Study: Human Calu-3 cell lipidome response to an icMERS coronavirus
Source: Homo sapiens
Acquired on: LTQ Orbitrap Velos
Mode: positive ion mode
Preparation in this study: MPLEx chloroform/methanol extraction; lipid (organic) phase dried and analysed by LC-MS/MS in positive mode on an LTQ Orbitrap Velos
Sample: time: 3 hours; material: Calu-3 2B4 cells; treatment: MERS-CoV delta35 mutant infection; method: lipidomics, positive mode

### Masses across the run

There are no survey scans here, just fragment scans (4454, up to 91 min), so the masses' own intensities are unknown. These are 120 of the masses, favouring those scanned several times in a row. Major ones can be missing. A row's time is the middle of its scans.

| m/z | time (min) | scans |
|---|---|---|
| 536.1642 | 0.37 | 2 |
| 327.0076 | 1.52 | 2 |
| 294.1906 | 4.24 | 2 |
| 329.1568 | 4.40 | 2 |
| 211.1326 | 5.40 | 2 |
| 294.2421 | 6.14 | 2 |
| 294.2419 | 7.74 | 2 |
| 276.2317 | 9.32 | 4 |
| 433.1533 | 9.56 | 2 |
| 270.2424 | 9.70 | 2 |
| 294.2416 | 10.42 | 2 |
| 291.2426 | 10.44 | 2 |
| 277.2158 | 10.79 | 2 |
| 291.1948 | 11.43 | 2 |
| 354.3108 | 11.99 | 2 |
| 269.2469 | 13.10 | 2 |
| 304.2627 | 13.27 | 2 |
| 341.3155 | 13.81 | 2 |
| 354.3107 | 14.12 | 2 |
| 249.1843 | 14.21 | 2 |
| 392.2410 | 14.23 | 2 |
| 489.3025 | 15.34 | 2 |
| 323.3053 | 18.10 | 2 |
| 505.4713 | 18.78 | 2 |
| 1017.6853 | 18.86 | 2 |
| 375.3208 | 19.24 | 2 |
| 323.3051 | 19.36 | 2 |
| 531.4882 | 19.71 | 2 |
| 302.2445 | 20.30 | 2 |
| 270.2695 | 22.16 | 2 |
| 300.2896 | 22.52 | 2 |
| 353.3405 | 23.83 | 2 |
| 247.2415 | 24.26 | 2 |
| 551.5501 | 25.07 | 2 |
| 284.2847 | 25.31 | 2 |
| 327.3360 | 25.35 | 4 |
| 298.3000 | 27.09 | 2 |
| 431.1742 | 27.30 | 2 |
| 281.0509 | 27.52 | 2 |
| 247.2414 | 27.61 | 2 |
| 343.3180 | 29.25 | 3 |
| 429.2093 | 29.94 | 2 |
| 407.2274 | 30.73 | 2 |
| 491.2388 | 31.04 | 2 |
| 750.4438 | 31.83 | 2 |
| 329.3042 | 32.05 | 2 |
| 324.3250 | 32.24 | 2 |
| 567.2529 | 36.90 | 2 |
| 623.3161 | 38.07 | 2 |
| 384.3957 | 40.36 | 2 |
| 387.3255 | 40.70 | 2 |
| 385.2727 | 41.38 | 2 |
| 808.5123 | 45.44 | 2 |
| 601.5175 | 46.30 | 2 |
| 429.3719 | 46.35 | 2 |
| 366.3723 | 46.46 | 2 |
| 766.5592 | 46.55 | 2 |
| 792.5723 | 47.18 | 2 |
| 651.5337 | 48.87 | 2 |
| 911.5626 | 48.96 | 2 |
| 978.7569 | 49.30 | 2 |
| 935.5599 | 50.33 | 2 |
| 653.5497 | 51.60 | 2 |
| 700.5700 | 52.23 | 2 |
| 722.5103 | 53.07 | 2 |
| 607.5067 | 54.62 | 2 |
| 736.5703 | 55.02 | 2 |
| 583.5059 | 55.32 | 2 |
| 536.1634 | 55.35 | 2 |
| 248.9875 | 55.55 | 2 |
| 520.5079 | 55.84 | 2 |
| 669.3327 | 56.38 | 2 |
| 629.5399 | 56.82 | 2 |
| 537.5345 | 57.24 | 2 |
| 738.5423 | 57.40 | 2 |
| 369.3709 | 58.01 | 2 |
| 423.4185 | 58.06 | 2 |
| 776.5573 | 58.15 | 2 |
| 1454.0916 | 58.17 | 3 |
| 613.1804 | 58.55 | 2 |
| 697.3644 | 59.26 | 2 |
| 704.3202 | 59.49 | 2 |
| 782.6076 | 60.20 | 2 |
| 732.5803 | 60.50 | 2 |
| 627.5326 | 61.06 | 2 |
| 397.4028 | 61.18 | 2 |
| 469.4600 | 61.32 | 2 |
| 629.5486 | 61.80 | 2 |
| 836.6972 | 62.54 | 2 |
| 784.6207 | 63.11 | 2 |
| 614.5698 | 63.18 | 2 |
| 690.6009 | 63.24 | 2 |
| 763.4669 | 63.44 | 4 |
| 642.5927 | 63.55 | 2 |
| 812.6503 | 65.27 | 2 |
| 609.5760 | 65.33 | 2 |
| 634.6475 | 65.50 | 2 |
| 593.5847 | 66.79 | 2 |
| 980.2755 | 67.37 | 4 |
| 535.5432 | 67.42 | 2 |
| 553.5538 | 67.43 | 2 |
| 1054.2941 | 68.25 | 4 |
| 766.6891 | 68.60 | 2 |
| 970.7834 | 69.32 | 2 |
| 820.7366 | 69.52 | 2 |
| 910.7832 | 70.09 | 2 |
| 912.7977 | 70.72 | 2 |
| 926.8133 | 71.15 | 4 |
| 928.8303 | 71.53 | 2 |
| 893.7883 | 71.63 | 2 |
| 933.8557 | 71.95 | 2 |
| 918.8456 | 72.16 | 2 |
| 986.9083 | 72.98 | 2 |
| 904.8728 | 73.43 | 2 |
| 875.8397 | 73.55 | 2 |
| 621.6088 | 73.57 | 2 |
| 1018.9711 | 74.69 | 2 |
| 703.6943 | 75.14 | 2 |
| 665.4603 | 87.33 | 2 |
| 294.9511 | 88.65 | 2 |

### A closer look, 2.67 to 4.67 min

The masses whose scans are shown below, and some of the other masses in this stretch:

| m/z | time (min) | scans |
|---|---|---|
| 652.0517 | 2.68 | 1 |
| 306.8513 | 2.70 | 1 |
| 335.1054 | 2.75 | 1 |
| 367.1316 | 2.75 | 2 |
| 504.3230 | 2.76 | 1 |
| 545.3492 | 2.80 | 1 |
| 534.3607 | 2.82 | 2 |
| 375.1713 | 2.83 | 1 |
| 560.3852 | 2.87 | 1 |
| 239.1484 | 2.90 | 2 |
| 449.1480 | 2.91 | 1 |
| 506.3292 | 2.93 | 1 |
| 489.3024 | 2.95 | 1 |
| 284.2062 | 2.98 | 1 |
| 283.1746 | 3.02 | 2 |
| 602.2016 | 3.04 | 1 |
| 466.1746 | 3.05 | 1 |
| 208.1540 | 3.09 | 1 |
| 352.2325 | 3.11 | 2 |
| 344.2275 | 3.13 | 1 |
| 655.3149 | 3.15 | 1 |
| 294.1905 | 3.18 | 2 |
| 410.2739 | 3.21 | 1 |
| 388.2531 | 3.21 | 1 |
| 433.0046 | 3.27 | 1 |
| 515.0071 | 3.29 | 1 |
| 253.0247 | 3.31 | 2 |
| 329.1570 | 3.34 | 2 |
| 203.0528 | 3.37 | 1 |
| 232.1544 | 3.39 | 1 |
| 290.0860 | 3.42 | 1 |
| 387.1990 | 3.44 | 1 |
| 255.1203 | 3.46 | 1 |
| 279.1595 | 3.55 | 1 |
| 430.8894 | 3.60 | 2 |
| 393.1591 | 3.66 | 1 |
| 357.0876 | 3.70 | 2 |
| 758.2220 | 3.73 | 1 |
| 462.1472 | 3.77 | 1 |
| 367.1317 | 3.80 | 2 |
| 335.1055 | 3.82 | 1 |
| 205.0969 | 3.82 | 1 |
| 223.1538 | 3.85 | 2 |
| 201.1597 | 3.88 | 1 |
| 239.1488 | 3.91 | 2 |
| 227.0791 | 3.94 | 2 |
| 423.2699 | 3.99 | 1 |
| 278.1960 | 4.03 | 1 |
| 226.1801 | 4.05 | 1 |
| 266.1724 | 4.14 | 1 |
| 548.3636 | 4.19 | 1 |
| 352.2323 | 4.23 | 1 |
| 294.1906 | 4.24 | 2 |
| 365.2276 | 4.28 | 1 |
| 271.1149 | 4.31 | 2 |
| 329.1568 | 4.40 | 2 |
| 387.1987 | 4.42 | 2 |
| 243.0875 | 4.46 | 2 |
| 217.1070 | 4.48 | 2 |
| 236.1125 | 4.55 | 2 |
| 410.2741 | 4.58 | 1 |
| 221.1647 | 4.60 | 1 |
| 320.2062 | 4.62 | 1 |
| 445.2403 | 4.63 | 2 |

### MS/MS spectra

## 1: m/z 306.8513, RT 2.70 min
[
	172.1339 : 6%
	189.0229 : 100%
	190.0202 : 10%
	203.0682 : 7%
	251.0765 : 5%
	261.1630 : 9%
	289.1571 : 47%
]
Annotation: Likely inorganic or metal-containing ion. This scan alone may not settle the call. Estimated probability 0.78.

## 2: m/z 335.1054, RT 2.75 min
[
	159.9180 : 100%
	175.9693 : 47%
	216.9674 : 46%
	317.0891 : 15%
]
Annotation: The ion is C16H19N2O4S+. This scan alone may not settle the call.

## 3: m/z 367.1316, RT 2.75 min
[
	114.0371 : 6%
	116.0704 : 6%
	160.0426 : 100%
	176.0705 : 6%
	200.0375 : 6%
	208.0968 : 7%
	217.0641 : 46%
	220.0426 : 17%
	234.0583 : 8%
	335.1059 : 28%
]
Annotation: Likely COC(=O)C(NC(=O)Cc1ccccc1)C1NC(C(=O)O)C(C)(C)S1 (C17H22N2O5S, [M+H]+). Estimated probability 0.72. Class: Carboxylic acids and derivatives.
Fragment ions:
  114.0371 = C5H8NS+
  116.0704 = C5H10NO2+
  160.0426 = C6H10NO2S+
  176.0705 = C10H10NO2+
  200.0375 = C8H10NO3S+
  208.0968 = C11H14NO3+
  220.0426 = C11H10NO2S+
  234.0583 = C12H12NO2S+
  335.1059 = C16H19N2O4S+ (CH4O lost)
Possible structures for C17H22N2O5S [M+H]+ (probability):
  COC(=O)C(NC(=O)Cc1ccccc1)C1NC(C(=O)O)C(C)(C)S1: 72%
  not listed: 28%

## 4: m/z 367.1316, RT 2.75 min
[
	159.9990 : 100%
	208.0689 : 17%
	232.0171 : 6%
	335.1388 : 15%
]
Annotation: The ion is C17H23N2O5S+. This scan alone may not settle the call.

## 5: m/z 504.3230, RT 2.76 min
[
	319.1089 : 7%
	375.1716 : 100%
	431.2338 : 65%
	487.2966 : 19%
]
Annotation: Ion formula probably C29H47NO4P+. Estimated probability 0.59.
Fragment ions:
  319.1089 = C17H20O4P+
  375.1716 = C21H28O4P+
  431.2338 = C25H36O4P+ (C4H11N lost)
  487.2966 = C29H44O4P+ (NH3 lost)
Possible structures for C29H43O4P [M+NH4]+ (probability):
  CC(C)(C)c1cc2c(c(C(C)(C)C)c1)OP(=O)(O)Oc1c(cc(C(C)(C)C)cc1C(C)(C)C)C2: 47%
  not listed: 53%

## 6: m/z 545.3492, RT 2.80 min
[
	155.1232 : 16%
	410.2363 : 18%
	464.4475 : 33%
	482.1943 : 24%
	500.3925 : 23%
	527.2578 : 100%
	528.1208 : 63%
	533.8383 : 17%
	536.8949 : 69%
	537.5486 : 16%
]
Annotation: Ion formula probably C31H50N2O4P+. Another ion of the same compound would help confirm this. Much of the strong signal is not assigned to this ion.

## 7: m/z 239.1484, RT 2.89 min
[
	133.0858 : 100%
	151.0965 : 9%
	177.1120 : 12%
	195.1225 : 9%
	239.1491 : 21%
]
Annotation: [M+H]+ of C10H22O6; best candidate, uncertain: pentaethylene glycol, OCCOCCOCCOCCOCCO. Estimated probability 0.68.
Fragment ions:
  133.0858 = C6H13O3+
  151.0965 = C6H15O4+ (C4H8O2 lost)
  177.1120 = C8H17O4+ (C2H6O2 lost)
  195.1225 = C8H19O5+ (C2H4O lost)
  239.1491 = C10H23O6+ (precursor)
Possible structures for C10H22O6 [M+H]+ (probability):
  pentaethylene glycol, OCCOCCOCCOCCOCCO: 68%
  not listed: 32%

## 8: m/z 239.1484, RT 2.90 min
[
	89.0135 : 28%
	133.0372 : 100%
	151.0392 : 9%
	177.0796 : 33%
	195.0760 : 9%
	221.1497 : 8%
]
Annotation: The ion is C10H23O6+. This scan alone may not settle the call. Much of the strong signal is not assigned to this ion.

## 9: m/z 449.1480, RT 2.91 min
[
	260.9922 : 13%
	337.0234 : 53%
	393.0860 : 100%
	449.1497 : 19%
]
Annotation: Ion formula probably C19H31O8P2+. This scan alone may not settle the call. Estimated probability 0.71.
Fragment ions:
  260.9922 = C5H11O8P2+
  337.0234 = C11H15O8P2+
  393.0860 = C15H23O8P2+ (C4H8 lost)
  449.1497 = C19H31O8P2+ (precursor)
Possible structures for C19H30O8P2 [M+H]+ (probability):
  CC(C)(C)c1ccc(OP2(=O)OCC3(COP(=O)(O)OC3)CO2)c(C(C)(C)C)c1: 32%
  not listed: 68%

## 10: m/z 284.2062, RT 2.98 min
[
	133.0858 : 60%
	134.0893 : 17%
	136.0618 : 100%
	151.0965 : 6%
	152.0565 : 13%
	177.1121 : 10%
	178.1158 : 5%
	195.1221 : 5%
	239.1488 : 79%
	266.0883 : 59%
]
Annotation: Ion formula probably C12H30NO6+.

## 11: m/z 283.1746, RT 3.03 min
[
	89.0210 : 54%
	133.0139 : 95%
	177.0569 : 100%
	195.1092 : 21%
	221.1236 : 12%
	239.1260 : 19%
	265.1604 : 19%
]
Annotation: The ion is C12H27O7+. This scan alone may not settle the call. Much of the strong signal is not assigned to this ion.

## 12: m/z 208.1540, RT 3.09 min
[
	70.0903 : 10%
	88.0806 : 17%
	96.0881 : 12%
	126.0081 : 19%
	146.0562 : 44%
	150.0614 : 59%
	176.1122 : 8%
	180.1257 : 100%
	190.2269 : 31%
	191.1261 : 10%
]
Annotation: Ion formula probably C9H22NO4+. This scan alone may not settle the call. Much of the strong signal is not assigned to this ion.

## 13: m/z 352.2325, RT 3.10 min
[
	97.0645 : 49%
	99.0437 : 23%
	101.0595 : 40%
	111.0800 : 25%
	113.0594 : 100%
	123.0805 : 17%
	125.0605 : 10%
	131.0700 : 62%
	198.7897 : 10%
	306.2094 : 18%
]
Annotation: Formula candidates: C16H34NO7+ 0.80. Assuming C16H34NO7+: fragments: 131.0700 C6H11O3+, 123.0805 C8H11O+, 113.0594 C6H9O2+, 111.0800 C7H11O+, 101.0595 C5H9O2+, 99.0437 C5H7O2+, 97.0645 C6H9O+. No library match.

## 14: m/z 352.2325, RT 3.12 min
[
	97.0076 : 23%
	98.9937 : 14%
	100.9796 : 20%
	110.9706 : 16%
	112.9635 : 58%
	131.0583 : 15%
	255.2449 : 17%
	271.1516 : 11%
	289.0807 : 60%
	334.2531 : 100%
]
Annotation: The ion is C16H34NO7+. This scan alone may not settle the call. Much of the strong signal is not assigned to this ion.

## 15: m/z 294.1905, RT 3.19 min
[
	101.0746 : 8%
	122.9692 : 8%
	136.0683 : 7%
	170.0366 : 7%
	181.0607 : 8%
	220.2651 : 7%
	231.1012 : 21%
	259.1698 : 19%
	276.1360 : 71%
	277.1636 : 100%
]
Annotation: Ion formula probably C13H28NO6+. Much of the strong signal is not assigned to this ion.

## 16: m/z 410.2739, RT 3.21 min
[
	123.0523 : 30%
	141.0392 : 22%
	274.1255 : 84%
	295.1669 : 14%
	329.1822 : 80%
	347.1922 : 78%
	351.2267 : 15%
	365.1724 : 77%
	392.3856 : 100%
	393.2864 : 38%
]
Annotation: Ion formula probably C19H40NO8+. This scan alone may not settle the call. Much of the strong signal is not assigned to this ion.

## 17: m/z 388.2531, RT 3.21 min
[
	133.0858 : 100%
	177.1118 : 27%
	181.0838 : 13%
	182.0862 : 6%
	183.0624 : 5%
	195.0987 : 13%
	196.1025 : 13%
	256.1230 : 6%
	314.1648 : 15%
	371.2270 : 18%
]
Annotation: Losses from the precursor: NH3 to 371.2270. By mass alone: 133.0858 C6H13O3+. Commonly read as 133.0858 (polyethylene glycol unit), though other structures fit. No formula scored well. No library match.

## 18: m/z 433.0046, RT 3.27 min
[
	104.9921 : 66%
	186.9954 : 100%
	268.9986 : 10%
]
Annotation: Probably not a sample metabolite as such: salt cluster ion, C10H15O10Na6+. Estimated probability 0.87.

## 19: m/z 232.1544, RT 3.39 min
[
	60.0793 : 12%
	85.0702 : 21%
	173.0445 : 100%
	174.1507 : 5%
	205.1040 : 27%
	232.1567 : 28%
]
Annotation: Ion formula probably C11H22NO4+. This scan alone may not settle the call. Much of the strong signal is not assigned to this ion.

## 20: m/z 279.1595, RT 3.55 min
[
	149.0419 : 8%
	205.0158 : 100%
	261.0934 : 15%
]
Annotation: Ion formula probably C16H23O4+. This scan alone may not settle the call. Much of the strong signal is not assigned to this ion.

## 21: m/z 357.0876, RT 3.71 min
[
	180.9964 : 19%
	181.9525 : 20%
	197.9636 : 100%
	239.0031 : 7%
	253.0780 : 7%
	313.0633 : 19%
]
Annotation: The ion is C16H18N2NaO4S+. This scan alone may not settle the call.

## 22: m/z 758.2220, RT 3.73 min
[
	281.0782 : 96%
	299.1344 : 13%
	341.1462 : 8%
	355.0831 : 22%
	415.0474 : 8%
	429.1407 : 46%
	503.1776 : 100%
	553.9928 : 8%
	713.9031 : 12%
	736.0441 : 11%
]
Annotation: Likely siloxane background ion. This scan alone may not settle the call. Estimated probability 0.86.

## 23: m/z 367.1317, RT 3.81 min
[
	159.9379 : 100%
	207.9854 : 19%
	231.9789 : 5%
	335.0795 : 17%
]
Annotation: The ion is C17H23N2O5S+. This scan alone may not settle the call. Much of the strong signal is not assigned to this ion.

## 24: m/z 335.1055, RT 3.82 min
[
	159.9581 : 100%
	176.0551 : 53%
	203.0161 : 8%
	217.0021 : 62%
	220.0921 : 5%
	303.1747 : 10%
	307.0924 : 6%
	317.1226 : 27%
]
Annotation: The ion is C16H19N2O4S+. This scan alone may not settle the call.

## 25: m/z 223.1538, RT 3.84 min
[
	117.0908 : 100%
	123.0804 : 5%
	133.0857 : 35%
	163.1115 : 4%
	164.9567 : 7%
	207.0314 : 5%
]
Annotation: [M+H]+ of C10H22O5; best candidate, uncertain: 3,6,9,12-Tetraoxatetradecan-1-ol, CCOCCOCCOCCOCCO. Estimated probability 0.68.
Fragment ions:
  117.0908 = C6H13O2+
  123.0804 = C8H11O+
  133.0857 = C6H13O3+ (C4H10O2 lost)
Possible structures for C10H22O5 [M+H]+ (probability):
  3,6,9,12-Tetraoxatetradecan-1-ol, CCOCCOCCOCCOCCO: 68%
  not listed: 32%

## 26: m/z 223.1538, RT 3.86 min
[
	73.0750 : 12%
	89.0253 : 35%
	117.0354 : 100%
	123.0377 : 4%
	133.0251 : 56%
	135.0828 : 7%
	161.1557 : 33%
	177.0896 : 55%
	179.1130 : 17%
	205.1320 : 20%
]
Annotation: The ion is C10H23O5+. This scan alone may not settle the call. Much of the strong signal is not assigned to this ion.

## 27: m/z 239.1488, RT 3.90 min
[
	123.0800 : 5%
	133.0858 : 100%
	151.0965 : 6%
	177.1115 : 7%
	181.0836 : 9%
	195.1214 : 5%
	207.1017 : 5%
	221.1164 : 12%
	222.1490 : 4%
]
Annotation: Likely pentaethylene glycol, OCCOCCOCCOCCOCCO (C10H22O6, [M+H]+). Estimated probability 0.76.
Fragment ions:
  123.0800 = C8H11O+
  133.0858 = C6H13O3+
  151.0965 = C6H15O4+ (C4H8O2 lost)
  177.1115 = C8H17O4+ (C2H6O2 lost)
Possible structures for C10H22O6 [M+H]+ (probability):
  pentaethylene glycol, OCCOCCOCCOCCOCCO: 76%
  not listed: 24%

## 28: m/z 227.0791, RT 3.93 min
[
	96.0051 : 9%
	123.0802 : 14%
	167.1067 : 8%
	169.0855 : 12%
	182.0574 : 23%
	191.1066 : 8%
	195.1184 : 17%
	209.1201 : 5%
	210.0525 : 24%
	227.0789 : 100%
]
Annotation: Tentatively Tryptophan, NC(Cc1c[nH]c2ccccc12)C(=O)O or a related isomer (C11H12N2O2, [M+Na]+). Estimated probability 0.58.
Fragment ions:
  96.0051 = C2H3NNaO2+
  123.0802 = C8H11O+
  169.0855 = C10H12NNa+•
  182.0574 = C10H9NNaO+ (CH3NO lost)
  210.0525 = C11H9NNaO2+ (NH3 lost)
  227.0789 = C11H12N2NaO2+ (precursor)
Possible structures for C11H12N2O2 [M+Na]+ (probability):
  Tryptophan, NC(Cc1c[nH]c2ccccc12)C(=O)O: 42%
  Isotryptophan, NC(Cc1cc2ccccc2[nH]1)C(=O)O: 4%
  not listed: 54%

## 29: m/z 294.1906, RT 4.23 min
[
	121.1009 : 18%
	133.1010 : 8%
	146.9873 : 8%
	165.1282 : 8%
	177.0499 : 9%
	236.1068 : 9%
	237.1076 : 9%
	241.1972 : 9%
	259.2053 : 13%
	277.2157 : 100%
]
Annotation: Ion formula probably C13H28NO6+. Another ion of the same compound would help confirm this.

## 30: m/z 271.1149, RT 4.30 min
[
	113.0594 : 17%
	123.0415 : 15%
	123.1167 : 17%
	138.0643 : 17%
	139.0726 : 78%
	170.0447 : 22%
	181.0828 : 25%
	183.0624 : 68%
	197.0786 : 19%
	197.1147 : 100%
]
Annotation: Losses from the precursor: C2H2O3 to 197.1147, C5H8O4 to 139.0726. By mass alone: 113.0594 C6H9O2+. No formula scored well. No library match.

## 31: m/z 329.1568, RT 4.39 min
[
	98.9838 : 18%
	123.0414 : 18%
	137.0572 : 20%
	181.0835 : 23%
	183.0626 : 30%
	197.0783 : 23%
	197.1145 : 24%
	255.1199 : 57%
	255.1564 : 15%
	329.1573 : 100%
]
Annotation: Losses from the precursor: C2H2O3 to 255.1564, C5H8O4 to 197.1145. No formula scored well. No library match.

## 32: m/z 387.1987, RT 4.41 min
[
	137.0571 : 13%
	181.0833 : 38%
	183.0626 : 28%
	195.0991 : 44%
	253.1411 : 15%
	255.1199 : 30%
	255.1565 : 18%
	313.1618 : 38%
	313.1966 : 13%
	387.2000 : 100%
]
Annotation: C17H32NaO8+; most likely C17H32O8 as [M+Na]+. No structure assigned. Estimated probability 0.84.
Fragment ions:
  137.0571 = C6H10NaO2+
  181.0833 = C8H14NaO3+
  183.0626 = C7H12NaO4+
  195.0991 = C9H16NaO3+
  253.1411 = C12H22NaO4+
  255.1199 = C11H20NaO5+
  255.1565 = C12H24NaO4+
  313.1618 = C14H26NaO6+ (C3H6O2 lost)
  387.2000 = C17H32NaO8+ (precursor)

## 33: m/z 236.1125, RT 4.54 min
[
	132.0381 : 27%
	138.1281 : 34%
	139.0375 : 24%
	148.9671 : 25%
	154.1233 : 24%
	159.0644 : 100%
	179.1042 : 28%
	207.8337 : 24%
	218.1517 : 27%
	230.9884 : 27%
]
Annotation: Ion formula probably C9H18NO6+. This scan alone may not settle the call.

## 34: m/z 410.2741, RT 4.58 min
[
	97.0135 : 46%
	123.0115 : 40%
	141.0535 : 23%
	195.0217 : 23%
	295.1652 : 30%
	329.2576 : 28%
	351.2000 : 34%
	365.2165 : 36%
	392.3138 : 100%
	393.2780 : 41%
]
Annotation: Losses from the precursor: C2H7N to 365.2165, C3H9N to 351.2000. No formula scored well. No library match.

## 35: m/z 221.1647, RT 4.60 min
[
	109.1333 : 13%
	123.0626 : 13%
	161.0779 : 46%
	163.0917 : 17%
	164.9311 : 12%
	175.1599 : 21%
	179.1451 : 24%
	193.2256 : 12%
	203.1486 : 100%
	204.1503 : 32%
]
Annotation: Ion formula probably C13H21N2O+. This scan alone may not settle the call. Much of the strong signal is not assigned to this ion.

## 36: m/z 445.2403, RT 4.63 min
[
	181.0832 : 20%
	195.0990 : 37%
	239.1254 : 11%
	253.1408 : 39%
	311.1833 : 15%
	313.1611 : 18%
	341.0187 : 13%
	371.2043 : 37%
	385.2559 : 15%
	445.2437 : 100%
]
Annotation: Formula candidates: C20H38NaO9+ 0.15. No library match.

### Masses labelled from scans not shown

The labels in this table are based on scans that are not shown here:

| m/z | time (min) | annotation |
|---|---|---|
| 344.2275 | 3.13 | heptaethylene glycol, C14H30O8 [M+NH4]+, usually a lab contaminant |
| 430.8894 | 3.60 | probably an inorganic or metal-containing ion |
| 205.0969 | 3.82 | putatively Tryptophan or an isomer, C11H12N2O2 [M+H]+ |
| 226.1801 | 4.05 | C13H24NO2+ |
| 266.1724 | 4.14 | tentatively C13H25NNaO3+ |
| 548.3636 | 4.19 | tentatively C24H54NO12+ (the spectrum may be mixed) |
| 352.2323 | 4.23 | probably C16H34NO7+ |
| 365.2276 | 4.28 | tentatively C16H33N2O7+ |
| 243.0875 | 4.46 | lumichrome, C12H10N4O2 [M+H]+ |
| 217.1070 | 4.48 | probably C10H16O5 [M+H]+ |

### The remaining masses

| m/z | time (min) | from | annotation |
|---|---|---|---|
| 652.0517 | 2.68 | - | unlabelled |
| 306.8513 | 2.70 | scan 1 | probably an inorganic or metal-containing ion |
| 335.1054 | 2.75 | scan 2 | probably C16H19N2O4S+ |
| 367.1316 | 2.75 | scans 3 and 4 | likely COC(=O)C(NC(=O)Cc1ccccc1)C1NC(C(=O)O)C(C)(C)S1, C17H22N2O5S [M+H]+ |
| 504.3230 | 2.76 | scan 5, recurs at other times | tentatively C29H47NO4P+ (perhaps background, or a peak's tail) |
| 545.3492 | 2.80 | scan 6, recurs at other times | tentatively C31H50N2O4P+ (the spectrum may be mixed) (perhaps background, or a peak's tail) |
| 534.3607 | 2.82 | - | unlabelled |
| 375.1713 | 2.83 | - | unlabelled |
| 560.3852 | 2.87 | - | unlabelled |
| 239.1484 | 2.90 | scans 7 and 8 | tentatively pentaethylene glycol, C10H22O6 [M+H]+, usually a lab contaminant |
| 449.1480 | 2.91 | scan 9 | tentatively C19H31O8P2+ |
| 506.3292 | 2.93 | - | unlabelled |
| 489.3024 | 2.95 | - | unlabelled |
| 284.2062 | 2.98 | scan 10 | tentatively C12H30NO6+ |
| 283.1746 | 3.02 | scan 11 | probably C12H27O7+ (the spectrum may be mixed) |
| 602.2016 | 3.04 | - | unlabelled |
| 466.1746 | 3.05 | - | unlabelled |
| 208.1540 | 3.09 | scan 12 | tentatively C9H22NO4+ (the spectrum may be mixed) |
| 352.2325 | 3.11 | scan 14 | probably C16H34NO7+ (the spectrum may be mixed) |
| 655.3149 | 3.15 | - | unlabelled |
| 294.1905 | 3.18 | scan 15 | tentatively C13H28NO6+ (the spectrum may be mixed) |
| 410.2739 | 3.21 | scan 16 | tentatively C19H40NO8+ (the spectrum may be mixed) |
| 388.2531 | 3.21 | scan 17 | unlabelled |
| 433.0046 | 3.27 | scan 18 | probably a salt cluster ion |
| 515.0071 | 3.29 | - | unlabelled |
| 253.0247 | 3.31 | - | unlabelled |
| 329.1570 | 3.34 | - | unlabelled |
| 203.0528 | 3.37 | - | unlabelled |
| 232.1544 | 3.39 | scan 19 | tentatively C11H22NO4+ (the spectrum may be mixed) |
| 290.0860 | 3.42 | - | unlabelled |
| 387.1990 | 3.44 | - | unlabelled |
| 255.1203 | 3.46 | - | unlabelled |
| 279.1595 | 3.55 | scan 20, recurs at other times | tentatively C16H23O4+ (the spectrum may be mixed) (perhaps background, or a peak's tail) |
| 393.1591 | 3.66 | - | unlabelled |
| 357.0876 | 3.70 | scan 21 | probably C16H18N2NaO4S+ |
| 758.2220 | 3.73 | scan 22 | probably a siloxane background ion |
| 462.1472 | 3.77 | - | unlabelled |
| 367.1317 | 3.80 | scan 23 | probably C17H23N2O5S+ (the spectrum may be mixed) |
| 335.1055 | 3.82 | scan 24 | probably C16H19N2O4S+ |
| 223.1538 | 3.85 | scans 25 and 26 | tentatively 3,6,9,12-Tetraoxatetradecan-1-ol, C10H22O5 [M+H]+, usually a lab contaminant |
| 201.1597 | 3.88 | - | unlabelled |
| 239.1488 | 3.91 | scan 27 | likely pentaethylene glycol, C10H22O6 [M+H]+, usually a lab contaminant |
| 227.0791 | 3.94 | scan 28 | tentatively Tryptophan or an isomer, C11H12N2O2 [M+Na]+ |
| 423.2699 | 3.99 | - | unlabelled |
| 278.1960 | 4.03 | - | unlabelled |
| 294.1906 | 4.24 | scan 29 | tentatively C13H28NO6+ |
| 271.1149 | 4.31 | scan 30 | unlabelled |
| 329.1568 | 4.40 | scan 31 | unlabelled |
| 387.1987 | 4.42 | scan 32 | probably C17H32O8 [M+Na]+ |
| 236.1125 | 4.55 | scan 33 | tentatively C9H18NO6+ |
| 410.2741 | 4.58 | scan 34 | unlabelled |
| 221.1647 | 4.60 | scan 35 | tentatively C13H21N2O+ (the spectrum may be mixed) |
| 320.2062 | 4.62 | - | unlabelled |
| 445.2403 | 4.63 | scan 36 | unlabelled |